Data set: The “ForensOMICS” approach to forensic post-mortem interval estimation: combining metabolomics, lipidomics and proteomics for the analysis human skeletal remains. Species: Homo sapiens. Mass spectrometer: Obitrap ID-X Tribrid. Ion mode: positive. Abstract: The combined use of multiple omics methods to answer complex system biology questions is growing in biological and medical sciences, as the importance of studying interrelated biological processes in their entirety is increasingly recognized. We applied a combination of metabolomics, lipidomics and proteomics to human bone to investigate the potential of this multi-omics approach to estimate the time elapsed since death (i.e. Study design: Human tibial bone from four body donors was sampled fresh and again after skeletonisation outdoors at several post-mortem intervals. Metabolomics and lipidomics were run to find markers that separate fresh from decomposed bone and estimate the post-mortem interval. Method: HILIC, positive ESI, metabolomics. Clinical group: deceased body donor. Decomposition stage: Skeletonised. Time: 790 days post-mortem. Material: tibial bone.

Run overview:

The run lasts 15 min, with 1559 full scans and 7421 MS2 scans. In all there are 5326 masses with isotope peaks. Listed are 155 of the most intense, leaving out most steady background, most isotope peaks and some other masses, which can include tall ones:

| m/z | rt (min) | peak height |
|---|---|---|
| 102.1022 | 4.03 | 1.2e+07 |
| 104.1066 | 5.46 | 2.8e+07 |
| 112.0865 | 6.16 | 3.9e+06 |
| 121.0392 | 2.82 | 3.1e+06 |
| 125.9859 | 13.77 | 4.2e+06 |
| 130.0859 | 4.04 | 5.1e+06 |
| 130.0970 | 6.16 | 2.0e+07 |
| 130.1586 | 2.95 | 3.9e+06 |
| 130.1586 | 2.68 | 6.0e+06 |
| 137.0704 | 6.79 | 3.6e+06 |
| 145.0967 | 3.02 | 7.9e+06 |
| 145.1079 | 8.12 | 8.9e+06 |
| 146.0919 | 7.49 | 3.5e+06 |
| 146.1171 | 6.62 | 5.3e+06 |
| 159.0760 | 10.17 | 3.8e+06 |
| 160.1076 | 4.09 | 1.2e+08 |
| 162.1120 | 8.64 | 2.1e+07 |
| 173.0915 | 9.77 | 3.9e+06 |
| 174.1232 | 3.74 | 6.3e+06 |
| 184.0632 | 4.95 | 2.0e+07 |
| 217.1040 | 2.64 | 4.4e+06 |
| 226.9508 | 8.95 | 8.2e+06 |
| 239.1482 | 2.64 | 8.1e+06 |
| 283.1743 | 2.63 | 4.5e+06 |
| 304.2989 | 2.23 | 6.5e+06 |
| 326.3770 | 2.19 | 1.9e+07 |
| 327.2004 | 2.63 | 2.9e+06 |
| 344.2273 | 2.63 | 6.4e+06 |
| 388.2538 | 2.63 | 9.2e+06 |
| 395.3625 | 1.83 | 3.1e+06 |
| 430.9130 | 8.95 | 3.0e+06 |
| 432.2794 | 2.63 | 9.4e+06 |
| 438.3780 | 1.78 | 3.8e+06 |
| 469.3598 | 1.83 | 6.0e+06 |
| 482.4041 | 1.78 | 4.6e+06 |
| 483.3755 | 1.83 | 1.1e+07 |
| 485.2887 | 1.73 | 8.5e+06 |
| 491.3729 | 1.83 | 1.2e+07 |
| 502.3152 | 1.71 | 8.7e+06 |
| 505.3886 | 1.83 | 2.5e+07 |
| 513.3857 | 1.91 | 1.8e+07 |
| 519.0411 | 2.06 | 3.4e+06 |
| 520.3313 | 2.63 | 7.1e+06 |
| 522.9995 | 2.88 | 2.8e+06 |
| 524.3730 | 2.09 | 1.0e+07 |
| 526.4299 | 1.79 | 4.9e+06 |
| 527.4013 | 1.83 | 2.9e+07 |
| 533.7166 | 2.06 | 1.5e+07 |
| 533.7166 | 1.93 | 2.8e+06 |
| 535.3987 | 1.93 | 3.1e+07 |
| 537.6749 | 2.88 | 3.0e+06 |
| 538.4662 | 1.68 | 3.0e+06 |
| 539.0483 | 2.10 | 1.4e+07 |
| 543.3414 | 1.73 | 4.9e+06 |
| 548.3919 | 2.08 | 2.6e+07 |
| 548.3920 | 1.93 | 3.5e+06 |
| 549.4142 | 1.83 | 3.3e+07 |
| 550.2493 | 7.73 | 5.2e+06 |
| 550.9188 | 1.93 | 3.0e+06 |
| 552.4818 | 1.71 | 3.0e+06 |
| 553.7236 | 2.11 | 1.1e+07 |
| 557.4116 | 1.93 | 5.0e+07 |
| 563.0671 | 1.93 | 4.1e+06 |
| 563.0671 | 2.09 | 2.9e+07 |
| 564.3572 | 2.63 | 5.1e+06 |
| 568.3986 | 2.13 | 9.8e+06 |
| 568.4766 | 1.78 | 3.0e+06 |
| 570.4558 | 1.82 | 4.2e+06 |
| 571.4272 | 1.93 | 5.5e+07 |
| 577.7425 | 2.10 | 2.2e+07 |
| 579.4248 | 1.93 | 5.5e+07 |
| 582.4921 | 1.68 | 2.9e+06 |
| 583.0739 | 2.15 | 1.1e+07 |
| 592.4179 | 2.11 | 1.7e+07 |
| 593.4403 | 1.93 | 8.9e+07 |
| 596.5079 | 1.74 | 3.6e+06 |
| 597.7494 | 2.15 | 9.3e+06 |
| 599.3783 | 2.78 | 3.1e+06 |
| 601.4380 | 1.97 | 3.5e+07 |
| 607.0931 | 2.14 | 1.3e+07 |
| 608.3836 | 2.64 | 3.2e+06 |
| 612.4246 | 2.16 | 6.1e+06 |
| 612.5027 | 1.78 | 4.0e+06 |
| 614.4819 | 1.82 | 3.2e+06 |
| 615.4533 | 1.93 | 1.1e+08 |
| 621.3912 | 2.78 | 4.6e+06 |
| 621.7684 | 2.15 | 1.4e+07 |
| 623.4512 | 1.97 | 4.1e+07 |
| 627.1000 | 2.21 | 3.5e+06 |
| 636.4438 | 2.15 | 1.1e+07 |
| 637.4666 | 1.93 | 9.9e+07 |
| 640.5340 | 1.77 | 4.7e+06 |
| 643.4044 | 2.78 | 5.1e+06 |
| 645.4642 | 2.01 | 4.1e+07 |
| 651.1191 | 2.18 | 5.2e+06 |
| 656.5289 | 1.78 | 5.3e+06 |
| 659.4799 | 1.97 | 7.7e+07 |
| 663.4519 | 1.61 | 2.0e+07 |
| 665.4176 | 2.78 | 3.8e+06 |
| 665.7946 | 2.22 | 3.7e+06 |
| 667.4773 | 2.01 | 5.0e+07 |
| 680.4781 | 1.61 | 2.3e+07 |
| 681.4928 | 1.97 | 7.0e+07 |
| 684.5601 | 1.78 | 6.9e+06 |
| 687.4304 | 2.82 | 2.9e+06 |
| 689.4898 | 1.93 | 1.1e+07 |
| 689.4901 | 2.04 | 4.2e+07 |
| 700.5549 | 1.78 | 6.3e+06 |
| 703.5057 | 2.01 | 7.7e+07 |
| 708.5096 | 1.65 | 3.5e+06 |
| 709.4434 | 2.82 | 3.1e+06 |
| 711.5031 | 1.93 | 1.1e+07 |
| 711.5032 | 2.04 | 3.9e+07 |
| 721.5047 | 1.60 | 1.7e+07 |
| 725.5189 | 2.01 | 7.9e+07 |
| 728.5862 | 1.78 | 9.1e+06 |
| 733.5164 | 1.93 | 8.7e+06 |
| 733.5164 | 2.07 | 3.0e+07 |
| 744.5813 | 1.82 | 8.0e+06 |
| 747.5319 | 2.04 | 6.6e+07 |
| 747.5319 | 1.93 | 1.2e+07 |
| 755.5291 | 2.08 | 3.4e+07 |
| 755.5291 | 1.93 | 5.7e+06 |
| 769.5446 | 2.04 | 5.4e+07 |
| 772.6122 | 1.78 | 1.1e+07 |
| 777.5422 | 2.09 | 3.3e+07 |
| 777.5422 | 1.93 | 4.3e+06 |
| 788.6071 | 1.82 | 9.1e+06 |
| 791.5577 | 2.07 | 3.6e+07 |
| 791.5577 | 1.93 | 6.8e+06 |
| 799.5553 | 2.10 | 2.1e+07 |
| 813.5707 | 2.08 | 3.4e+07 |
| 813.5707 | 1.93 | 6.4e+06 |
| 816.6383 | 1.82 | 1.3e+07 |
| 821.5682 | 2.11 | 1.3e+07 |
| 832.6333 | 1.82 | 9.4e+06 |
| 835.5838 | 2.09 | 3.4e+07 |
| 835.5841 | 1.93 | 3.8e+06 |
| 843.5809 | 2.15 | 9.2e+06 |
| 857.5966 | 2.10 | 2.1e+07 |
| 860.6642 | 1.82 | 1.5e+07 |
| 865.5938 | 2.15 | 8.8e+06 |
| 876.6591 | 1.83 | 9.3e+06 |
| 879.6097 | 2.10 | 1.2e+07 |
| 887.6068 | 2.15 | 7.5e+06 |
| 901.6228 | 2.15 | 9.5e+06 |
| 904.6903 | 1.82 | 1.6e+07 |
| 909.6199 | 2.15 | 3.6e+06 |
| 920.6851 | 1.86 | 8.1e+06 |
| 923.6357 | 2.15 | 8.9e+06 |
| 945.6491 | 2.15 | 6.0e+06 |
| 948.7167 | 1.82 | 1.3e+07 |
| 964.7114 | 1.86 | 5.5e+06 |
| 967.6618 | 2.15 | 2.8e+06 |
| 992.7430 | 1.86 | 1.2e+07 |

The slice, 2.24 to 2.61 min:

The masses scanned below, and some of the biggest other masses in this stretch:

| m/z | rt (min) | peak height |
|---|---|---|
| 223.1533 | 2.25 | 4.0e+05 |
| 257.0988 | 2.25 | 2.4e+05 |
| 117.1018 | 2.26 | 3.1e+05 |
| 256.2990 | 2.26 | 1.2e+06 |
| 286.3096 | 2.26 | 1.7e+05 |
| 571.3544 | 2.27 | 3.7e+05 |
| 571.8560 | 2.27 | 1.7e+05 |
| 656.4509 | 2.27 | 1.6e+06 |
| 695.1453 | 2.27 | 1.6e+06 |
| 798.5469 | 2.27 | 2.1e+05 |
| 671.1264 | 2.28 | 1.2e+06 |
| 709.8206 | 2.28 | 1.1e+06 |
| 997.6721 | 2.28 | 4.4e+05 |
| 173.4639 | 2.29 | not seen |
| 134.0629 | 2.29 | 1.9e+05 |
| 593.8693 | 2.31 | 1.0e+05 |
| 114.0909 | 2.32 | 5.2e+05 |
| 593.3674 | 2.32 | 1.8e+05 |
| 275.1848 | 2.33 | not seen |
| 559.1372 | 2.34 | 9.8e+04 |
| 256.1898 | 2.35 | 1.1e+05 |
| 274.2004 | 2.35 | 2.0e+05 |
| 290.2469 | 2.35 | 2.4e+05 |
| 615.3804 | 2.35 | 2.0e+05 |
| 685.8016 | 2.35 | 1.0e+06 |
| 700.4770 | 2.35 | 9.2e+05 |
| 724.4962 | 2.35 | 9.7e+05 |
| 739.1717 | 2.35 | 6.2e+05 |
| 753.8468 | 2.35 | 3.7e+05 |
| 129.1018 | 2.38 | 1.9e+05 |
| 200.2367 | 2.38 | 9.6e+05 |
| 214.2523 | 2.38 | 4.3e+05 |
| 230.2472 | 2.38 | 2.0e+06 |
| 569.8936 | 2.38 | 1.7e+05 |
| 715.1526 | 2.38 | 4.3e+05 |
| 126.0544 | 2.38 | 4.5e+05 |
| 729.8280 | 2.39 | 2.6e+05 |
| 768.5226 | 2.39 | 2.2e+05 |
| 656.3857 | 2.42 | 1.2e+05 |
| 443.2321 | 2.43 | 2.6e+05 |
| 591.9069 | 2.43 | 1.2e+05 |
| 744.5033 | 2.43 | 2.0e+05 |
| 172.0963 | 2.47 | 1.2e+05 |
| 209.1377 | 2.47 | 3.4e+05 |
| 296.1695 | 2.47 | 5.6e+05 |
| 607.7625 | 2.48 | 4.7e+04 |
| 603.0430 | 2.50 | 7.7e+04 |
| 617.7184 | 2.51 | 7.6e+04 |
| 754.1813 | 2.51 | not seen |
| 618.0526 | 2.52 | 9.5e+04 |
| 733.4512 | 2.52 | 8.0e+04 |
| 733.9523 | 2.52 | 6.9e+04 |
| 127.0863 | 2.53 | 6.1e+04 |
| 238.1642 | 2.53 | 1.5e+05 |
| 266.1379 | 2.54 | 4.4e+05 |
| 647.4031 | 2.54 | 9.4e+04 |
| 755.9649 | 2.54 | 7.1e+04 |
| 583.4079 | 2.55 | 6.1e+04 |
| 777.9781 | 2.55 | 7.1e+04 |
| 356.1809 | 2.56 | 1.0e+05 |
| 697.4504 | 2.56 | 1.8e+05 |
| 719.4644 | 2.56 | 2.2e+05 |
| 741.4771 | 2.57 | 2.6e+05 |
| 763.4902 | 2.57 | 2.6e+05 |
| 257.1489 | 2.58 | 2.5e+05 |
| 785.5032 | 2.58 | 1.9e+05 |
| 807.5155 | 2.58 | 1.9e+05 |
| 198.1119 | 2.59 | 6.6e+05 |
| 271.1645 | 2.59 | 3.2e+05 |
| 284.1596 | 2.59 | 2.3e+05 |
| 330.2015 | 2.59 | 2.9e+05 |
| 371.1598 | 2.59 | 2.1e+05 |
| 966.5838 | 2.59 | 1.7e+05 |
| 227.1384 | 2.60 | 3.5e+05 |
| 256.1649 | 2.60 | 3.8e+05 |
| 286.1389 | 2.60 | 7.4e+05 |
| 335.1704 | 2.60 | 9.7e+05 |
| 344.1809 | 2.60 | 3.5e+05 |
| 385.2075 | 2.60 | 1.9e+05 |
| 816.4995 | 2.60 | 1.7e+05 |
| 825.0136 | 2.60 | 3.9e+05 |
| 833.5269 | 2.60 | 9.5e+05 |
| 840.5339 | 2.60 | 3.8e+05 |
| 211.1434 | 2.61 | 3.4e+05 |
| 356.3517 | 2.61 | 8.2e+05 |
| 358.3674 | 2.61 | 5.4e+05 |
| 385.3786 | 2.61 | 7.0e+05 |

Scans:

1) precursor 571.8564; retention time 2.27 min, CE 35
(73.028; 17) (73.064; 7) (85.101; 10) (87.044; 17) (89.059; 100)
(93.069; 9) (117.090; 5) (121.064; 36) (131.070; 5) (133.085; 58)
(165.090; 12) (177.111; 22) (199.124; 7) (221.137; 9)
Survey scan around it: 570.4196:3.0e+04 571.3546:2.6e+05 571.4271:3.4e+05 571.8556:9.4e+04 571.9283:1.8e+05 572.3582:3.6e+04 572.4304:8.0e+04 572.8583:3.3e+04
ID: Unknown. The spectrum may be mixed.

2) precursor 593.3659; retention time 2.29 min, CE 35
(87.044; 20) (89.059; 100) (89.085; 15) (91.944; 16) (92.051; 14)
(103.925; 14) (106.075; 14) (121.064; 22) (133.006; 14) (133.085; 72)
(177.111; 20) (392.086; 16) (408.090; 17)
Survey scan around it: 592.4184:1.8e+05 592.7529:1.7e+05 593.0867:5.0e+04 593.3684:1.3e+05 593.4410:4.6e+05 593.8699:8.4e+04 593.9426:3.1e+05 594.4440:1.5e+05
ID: Candidate ion formulas, none certain: C33H53O9+, score 0.50. The first would be C33H52O9 as [M+H]+. Assuming C33H53O9+: peaks explained: 121.064 C8H9O+, 87.044 C4H7O2+. The spectrum may be mixed.

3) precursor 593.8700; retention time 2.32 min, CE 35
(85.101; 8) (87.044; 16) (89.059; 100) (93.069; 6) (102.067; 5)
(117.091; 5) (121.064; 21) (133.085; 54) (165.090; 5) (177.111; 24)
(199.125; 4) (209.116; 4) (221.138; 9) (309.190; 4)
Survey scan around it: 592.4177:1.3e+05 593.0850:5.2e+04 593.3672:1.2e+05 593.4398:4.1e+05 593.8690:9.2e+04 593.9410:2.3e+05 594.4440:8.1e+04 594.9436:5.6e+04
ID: No confident match or formula. The spectrum may be mixed.

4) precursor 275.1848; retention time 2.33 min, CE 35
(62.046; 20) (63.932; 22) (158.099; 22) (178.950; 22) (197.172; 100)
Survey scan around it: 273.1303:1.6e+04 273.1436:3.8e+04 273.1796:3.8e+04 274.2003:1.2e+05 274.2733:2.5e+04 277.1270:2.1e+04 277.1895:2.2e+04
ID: Ion formula C14H27O5+; adduct and structure open. A better scan would help confirm this. Some main peaks are unassigned, so the spectrum may be mixed.

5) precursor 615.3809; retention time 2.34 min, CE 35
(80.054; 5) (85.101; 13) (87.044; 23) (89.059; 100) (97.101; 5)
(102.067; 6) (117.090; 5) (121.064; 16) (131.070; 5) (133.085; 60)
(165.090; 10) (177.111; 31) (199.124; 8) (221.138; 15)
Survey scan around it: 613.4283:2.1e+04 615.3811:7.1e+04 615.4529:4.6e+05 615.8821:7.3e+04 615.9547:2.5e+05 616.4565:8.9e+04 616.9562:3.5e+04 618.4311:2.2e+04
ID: No annotation. The spectrum may be mixed.

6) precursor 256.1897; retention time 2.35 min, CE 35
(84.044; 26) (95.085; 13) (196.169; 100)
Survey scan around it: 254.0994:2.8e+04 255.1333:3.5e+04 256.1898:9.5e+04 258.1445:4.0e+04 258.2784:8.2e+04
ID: C14H26NO3+; most likely C14H25NO3 as [M+H]+. No structure assigned.
Peaks: m/z 196.169 C12H22NO+ (C2H4O2 lost) | m/z 95.085 C7H11+ | m/z 84.044 C4H6NO+

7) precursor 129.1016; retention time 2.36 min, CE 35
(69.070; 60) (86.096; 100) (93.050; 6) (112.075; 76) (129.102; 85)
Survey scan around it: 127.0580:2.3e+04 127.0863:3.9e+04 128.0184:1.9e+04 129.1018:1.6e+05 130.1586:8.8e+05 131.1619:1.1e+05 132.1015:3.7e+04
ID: [M+H]+ of C6H12N2O; best candidate, uncertain: piperidine-1-carboxamide, NC(=O)N1CCCCC1.
Peaks: m/z 129.102 C6H13N2O+ (precursor) | m/z 112.075 C6H10NO+ (NH3 lost) | m/z 86.096 C5H12N+ (HNCO lost) | m/z 69.070 C5H9+ (CH4N2O lost)
Ranked candidates for C6H12N2O [M+H]+: piperidine-1-carboxamide, NC(=O)N1CCCCC1 0.69 | not listed 0.31

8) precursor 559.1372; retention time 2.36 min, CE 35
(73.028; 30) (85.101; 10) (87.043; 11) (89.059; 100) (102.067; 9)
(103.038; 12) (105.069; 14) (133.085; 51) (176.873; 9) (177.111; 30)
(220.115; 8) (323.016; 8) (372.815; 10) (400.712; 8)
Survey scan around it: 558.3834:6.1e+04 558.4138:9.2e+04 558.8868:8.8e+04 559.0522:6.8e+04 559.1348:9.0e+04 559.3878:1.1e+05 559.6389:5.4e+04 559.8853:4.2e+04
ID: Candidate ion formulas, none certain: C34H23O8+, score 0.63. The first would be C34H22O8 as [M+H]+. Assuming C34H23O8+: fragments: 105.069 C8H9+, 103.038 C4H7O3+, 87.043 C4H7O2+, 73.028 C3H5O2+. The spectrum may be mixed.

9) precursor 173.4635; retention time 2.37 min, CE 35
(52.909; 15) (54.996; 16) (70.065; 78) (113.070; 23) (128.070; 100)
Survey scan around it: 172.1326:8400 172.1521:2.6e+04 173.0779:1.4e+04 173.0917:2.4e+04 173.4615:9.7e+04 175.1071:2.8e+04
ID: Unassigned.

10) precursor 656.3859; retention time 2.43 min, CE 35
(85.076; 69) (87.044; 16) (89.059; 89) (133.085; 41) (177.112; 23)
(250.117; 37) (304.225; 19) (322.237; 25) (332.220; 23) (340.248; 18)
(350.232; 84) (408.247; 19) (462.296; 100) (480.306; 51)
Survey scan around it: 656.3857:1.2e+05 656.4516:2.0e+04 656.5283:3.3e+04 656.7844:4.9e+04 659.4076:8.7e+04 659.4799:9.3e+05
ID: No confident match or formula.

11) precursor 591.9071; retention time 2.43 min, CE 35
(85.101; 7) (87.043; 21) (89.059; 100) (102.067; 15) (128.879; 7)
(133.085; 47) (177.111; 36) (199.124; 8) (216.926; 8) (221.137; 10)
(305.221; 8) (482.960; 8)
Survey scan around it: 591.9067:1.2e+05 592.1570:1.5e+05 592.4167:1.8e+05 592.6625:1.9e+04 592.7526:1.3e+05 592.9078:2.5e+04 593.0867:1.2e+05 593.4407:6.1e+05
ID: No confident match or formula. The spectrum may be mixed.

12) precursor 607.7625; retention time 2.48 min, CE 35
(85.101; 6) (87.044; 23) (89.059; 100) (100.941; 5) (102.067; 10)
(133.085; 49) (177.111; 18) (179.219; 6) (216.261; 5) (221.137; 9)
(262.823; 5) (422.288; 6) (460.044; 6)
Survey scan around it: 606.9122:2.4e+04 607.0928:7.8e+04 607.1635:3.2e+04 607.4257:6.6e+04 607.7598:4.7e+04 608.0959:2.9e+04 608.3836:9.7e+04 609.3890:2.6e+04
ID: No confident match or formula. The spectrum may be mixed.

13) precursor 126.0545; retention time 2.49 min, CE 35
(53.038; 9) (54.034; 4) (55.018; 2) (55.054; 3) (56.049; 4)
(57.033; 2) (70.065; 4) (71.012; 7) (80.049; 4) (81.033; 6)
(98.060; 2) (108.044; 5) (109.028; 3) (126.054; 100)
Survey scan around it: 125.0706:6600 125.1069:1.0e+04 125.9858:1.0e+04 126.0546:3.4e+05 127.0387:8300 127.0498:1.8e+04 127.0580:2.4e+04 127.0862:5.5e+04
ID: C6H8NO2+; most likely C6H7NO2 as [M+H]+. No structure assigned.
Peaks: m/z 126.054 C6H8NO2+ (precursor) | m/z 109.028 C6H5O2+ (NH3 lost) | m/z 108.044 C6H6NO+ (H2O lost) | m/z 98.060 C5H8NO+ (CO lost) | m/z 81.033 C5H5O+ (CH3NO lost) | m/z 80.049 C5H6N+ (CH2O2 lost) | m/z 71.012 C3H3O2+ (C3H5N lost) | m/z 70.065 C4H8N+ (C2O2 lost) | m/z 57.033 C3H5O+ (C3H3NO lost) | m/z 56.049 C3H6N+ (C3H2O2 lost) | m/z 55.054 C4H7+ (C2HNO2 lost) | m/z 55.018 C3H3O+ (C3H5NO lost) | m/z 54.034 C3H4N+ (C3H4O2 lost) | m/z 53.038 C4H5+ (C2H3NO2 lost)
Ranked candidates for C6H7NO2 [M+H]+: 2-methyl-4H-1,4-oxazepin-5-one, CC1=CNC(=O)C=CO1 0.06 | Cc1occc(=O)c1N (in silico) 0.04 | Cc1c(N)occc1=O (in silico) 0.03 | not listed 0.87

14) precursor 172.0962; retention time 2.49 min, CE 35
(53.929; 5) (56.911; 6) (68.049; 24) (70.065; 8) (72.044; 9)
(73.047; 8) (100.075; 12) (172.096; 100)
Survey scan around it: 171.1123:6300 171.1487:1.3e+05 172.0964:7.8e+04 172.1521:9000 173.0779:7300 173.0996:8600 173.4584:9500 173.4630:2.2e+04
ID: Ion formula C8H14NO3+; adduct and structure open.
Peaks: m/z 172.096 C8H14NO3+ (precursor) | m/z 100.075 C5H10NO+ (C3H4O2 lost) | m/z 72.044 C3H6NO+ | m/z 70.065 C4H8N+ | m/z 68.049 C4H6N+

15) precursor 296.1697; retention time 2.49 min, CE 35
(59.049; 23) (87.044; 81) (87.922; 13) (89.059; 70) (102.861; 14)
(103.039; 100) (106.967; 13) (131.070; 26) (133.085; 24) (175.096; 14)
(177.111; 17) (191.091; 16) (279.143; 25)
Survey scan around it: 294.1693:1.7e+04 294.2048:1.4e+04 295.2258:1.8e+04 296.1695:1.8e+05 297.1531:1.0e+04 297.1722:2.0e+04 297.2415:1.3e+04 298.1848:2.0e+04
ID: Ion formula C12H26NO7+; adduct and structure open.
Peaks: m/z 279.143 C12H23O7+ (NH3 lost) | m/z 191.091 C8H15O5+ | m/z 177.111 C8H17O4+ | m/z 175.096 C8H15O4+ | m/z 133.085 C6H13O3+ | m/z 131.070 C6H11O3+ | m/z 103.039 C4H7O3+ | m/z 89.059 C4H9O2+ | m/z 87.044 C4H7O2+ | m/z 59.049 C3H7O+

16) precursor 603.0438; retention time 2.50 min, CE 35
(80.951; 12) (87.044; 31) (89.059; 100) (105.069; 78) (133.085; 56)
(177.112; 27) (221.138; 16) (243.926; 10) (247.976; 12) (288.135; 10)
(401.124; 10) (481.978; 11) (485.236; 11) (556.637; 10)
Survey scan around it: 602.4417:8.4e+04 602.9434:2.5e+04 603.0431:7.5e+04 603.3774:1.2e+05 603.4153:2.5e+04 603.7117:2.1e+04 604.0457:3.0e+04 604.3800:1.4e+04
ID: Unknown. The spectrum may be mixed.

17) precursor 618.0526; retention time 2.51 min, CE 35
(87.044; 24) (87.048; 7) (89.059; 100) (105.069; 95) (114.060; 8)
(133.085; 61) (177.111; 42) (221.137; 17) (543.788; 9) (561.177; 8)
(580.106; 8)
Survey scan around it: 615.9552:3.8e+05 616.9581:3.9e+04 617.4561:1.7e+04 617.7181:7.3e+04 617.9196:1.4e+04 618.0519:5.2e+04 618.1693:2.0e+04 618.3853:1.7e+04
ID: Candidate ion formulas, none certain: C15H25NO23P+, score 0.25; C20H21NNaO20+, score 0.23. The spectrum may be mixed.

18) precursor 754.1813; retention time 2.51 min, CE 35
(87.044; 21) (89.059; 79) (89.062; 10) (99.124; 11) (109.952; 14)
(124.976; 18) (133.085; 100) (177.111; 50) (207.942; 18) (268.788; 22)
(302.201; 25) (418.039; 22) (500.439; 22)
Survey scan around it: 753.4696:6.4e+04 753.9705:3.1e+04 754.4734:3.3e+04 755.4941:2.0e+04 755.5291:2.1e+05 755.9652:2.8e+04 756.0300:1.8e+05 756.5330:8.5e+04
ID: No confident match or formula.

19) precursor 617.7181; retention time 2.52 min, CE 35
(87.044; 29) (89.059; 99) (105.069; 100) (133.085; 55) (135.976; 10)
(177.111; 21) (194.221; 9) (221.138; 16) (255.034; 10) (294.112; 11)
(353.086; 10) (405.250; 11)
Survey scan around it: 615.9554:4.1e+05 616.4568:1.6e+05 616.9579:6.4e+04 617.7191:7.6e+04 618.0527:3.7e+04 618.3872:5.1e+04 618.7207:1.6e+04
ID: Unknown.

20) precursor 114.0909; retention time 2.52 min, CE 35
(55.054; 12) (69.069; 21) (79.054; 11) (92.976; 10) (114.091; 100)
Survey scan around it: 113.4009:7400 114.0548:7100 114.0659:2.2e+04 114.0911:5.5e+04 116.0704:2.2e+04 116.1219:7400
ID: Ion formula C6H12NO+; adduct and structure open.
Peaks: m/z 114.091 C6H12NO+ (precursor) | m/z 79.054 C6H7+ (H2O + NH3 lost) | m/z 69.069 C5H9+ (CH3NO lost) | m/z 55.054 C4H7+ (C2H5NO lost)

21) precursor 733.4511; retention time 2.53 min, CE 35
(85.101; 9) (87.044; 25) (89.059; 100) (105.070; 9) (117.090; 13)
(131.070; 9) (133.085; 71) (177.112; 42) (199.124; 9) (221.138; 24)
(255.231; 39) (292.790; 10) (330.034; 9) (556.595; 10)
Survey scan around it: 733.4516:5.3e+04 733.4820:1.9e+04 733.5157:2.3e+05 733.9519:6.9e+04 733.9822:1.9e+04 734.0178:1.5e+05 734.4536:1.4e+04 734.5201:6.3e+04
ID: Unknown. The spectrum may be mixed.

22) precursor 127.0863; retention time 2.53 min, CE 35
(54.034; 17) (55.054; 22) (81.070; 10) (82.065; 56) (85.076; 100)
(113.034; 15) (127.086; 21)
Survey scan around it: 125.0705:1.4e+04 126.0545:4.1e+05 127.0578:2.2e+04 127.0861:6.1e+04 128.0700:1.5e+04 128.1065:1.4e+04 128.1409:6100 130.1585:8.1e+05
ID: Ion formula C6H11N2O+; adduct and structure open.
Peaks: m/z 127.086 C6H11N2O+ (precursor) | m/z 85.076 C4H9N2+ (C2H2O lost) | m/z 82.065 C5H8N+ (CH3NO lost) | m/z 55.054 C4H7+ (C2H4N2O lost) | m/z 54.034 C3H4N+ (C3H7NO lost)

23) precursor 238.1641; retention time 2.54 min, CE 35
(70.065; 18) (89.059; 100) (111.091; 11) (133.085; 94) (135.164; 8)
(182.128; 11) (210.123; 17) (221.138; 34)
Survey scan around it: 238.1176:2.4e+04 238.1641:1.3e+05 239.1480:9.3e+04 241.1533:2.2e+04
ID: Ion formula C10H24NO5+; adduct and structure open. Class: Organooxygen compounds.
Peaks: m/z 221.138 C10H21O5+ (NH3 lost) | m/z 133.085 C6H13O3+ | m/z 89.059 C4H9O2+

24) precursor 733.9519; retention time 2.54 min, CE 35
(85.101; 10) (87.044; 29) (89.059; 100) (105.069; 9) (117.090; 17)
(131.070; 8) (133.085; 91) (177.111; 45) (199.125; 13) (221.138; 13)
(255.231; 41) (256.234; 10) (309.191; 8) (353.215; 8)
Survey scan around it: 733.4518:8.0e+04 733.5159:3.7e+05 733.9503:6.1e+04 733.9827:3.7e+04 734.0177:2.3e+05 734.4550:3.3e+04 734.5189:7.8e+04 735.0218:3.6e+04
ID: No annotation. The spectrum may be mixed.

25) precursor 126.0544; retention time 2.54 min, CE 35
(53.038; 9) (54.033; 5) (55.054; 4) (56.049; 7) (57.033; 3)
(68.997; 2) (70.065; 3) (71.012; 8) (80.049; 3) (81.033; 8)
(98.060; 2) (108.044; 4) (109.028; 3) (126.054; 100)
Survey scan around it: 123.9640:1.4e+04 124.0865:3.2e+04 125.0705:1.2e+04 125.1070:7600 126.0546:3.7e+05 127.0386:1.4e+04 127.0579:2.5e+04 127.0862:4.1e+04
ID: Ion formula C6H8NO2+; adduct and structure open.
Peaks: m/z 126.054 C6H8NO2+ (precursor) | m/z 109.028 C6H5O2+ (NH3 lost) | m/z 108.044 C6H6NO+ (H2O lost) | m/z 98.060 C5H8NO+ (CO lost) | m/z 81.033 C5H5O+ (CH3NO lost) | m/z 80.049 C5H6N+ (CH2O2 lost) | m/z 71.012 C3H3O2+ (C3H5N lost) | m/z 70.065 C4H8N+ (C2O2 lost) | m/z 68.997 C3HO2+ (C3H7N lost) | m/z 57.033 C3H5O+ (C3H3NO lost) | m/z 56.049 C3H6N+ (C3H2O2 lost) | m/z 55.054 C4H7+ (C2HNO2 lost) | m/z 54.033 C3H4N+ (C3H4O2 lost) | m/z 53.038 C4H5+ (C2H3NO2 lost)

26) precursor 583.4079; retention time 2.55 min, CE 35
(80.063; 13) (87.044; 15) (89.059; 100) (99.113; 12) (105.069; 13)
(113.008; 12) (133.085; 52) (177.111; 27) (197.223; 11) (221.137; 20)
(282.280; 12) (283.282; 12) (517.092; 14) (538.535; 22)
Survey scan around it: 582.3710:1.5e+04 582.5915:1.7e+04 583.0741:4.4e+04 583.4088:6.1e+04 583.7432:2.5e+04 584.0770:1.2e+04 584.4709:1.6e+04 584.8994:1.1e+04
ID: Not annotated. The spectrum may be mixed.

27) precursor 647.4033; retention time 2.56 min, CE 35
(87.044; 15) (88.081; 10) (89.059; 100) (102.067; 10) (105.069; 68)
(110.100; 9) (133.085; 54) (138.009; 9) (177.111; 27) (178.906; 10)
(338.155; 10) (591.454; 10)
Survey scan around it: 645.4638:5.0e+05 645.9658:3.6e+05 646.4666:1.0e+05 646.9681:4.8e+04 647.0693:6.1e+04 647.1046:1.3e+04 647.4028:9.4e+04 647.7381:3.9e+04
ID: Not annotated. The spectrum may be mixed.

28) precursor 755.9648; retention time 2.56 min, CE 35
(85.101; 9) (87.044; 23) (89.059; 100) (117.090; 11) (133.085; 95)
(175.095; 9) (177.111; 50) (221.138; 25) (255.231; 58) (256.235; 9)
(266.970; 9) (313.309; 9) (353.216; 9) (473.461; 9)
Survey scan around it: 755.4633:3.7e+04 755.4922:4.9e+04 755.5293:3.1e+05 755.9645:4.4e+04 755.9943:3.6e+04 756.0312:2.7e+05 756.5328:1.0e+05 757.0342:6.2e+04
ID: No confident match or formula. The spectrum may be mixed.

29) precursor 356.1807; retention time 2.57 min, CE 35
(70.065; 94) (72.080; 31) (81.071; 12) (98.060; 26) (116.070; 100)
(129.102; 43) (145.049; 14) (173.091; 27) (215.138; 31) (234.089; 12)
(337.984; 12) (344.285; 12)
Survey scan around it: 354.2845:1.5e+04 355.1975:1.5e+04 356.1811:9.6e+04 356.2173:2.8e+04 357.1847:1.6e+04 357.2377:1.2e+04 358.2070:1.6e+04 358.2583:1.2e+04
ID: Best ion formula, uncertain: C16H26N3O6+.
Peaks: m/z 215.138 C10H19N2O3+ | m/z 173.091 C7H13N2O3+ | m/z 145.049 C6H9O4+ | m/z 129.102 C6H13N2O+ | m/z 116.070 C5H10NO2+ | m/z 98.060 C5H8NO+ | m/z 72.080 C4H10N+ | m/z 70.065 C4H8N+

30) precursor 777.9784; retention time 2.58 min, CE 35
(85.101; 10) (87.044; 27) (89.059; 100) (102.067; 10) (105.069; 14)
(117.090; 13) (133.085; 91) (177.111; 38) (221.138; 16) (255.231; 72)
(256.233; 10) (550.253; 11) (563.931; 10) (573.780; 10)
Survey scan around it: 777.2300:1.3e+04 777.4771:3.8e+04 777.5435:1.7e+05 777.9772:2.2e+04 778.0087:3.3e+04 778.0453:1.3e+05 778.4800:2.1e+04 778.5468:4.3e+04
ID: No annotation. The spectrum may be mixed.

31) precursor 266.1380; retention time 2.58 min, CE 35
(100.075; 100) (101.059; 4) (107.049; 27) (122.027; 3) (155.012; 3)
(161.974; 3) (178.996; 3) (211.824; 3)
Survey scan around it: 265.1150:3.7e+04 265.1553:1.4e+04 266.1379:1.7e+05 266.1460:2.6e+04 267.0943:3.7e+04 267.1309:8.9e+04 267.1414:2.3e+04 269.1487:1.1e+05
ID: Ion formula C14H20NO4+; adduct and structure open.
Peaks: m/z 107.049 C7H7O+ | m/z 100.075 C5H10NO+

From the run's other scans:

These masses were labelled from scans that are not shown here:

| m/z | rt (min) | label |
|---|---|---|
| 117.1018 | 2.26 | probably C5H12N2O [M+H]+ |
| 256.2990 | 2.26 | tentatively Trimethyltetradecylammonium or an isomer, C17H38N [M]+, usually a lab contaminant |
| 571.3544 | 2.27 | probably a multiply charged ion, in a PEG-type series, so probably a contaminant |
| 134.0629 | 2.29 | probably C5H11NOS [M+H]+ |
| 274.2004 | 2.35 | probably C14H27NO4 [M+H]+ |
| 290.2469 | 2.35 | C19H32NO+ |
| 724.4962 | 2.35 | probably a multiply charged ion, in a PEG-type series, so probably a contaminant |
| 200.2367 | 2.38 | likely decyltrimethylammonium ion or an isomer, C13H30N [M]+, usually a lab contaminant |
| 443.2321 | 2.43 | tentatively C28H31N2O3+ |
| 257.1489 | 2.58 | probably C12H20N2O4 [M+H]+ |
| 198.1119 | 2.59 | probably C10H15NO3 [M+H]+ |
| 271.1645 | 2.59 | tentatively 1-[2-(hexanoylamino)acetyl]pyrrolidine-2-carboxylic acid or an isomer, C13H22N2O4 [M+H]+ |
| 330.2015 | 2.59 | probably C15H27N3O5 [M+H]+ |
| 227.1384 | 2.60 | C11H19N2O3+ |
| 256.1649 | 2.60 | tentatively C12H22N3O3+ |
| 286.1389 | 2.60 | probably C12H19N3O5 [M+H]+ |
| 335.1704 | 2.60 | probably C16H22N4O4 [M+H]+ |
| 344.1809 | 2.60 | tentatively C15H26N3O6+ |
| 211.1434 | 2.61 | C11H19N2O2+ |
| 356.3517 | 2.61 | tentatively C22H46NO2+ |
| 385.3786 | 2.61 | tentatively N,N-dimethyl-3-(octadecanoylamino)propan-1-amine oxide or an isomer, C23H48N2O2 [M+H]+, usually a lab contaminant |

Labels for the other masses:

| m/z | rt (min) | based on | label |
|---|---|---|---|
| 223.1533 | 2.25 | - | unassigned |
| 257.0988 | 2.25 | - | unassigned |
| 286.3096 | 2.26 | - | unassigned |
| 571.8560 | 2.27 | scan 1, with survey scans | probably an isotope peak of 571.3544 |
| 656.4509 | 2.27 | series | likely a PEG-type polymer or detergent, one of a series 44.026 Da apart in neutral mass |
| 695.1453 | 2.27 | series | likely a PEG-type polymer or detergent, one of a series 44.026 Da apart in neutral mass |
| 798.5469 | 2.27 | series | likely a PEG-type polymer or detergent, one of a series 44.026 Da apart in neutral mass |
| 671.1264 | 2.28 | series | likely a PEG-type polymer or detergent, one of a series 44.026 Da apart in neutral mass |
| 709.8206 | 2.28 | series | likely a PEG-type polymer or detergent, one of a series 44.026 Da apart in neutral mass |
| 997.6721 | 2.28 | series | likely a PEG-type polymer or detergent, one of a series 44.026 Da apart in neutral mass |
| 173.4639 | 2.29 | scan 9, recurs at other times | unassigned (perhaps background, or a peak's tail) |
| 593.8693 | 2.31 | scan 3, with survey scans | probably an isotope peak of 593.3674 |
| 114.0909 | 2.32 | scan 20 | C6H12NO+ |
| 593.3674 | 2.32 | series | likely a PEG-type polymer or detergent, one of a series 44.026 Da apart in neutral mass |
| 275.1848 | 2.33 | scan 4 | probably C14H27O5+ (the spectrum may be mixed) (not in the survey scan, so doubtful) |
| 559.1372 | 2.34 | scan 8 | unassigned |
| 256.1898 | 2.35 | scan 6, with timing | probably [M+H-H2O]+ of the molecule that gives 274.2004 (C14H27NO4) |
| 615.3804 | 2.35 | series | likely a PEG-type polymer or detergent, one of a series 44.026 Da apart in neutral mass |
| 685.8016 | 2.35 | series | likely a PEG-type polymer or detergent, one of a series 44.026 Da apart in neutral mass |
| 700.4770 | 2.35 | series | likely a PEG-type polymer or detergent, one of a series 44.026 Da apart in neutral mass |
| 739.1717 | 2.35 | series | likely a PEG-type polymer or detergent, one of a series 44.026 Da apart in neutral mass |
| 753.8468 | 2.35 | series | likely a PEG-type polymer or detergent, one of a series 44.026 Da apart in neutral mass |
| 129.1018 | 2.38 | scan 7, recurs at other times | tentatively piperidine-1-carboxamide, C6H12N2O [M+H]+ (perhaps background, or a peak's tail) |
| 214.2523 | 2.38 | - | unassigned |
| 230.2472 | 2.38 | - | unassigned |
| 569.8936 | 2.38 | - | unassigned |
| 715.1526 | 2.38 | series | likely a PEG-type polymer or detergent, one of a series 44.026 Da apart in neutral mass |
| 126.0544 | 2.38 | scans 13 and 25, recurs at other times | probably C6H7NO2 [M+H]+ (perhaps background, or a peak's tail) |
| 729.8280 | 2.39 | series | likely a PEG-type polymer or detergent, one of a series 44.026 Da apart in neutral mass |
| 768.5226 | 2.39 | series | likely a PEG-type polymer or detergent, one of a series 44.026 Da apart in neutral mass |
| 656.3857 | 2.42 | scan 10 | unassigned |
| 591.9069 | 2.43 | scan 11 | unassigned |
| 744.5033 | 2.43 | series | likely a PEG-type polymer or detergent, one of a series 44.026 Da apart in neutral mass |
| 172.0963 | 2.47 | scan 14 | C8H14NO3+ |
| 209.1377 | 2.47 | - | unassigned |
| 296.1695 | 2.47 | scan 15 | C12H26NO7+ |
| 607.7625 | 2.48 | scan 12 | unassigned |
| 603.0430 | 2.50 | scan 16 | unassigned |
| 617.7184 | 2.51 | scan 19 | unassigned |
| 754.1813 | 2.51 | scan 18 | unassigned |
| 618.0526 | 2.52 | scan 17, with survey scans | probably an isotope peak of 617.7184 |
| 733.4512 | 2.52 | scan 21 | unassigned |
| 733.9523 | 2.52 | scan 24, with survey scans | probably an isotope peak of 733.4512 |
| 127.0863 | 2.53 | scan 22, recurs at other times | C6H11N2O+ (perhaps background, or a peak's tail) |
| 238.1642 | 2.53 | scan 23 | C10H24NO5+ |
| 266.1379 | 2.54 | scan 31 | C14H20NO4+ |
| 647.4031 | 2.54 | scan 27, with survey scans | probably an isotope peak of 647.0688 |
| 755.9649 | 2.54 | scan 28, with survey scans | probably an isotope peak of 755.4636 |
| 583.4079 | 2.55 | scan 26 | unassigned |
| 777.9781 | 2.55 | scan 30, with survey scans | probably an isotope peak of 777.4760 |
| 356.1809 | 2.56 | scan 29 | tentatively C16H26N3O6+ |
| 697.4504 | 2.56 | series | likely a PEG-type polymer or detergent, one of a series 44.026 Da apart in neutral mass |
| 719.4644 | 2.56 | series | likely a PEG-type polymer or detergent, one of a series 44.026 Da apart in neutral mass |
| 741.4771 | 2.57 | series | likely a PEG-type polymer or detergent, one of a series 44.026 Da apart in neutral mass |
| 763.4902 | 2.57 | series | likely a PEG-type polymer or detergent, one of a series 44.026 Da apart in neutral mass |
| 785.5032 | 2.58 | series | likely a PEG-type polymer or detergent, one of a series 44.026 Da apart in neutral mass |
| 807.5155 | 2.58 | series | likely a PEG-type polymer or detergent, one of a series 44.026 Da apart in neutral mass |
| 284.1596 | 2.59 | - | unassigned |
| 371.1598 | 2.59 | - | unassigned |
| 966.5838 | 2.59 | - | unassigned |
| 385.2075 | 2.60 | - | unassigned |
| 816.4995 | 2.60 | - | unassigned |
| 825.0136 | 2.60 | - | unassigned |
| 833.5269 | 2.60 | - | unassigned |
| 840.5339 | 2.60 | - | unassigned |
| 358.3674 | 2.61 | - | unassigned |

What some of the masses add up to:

- At 2.35 min, 2 masses probably come from one molecule, C14H27NO4: 274.2004 [M+H]+ and 256.1898 [M+H-H2O]+.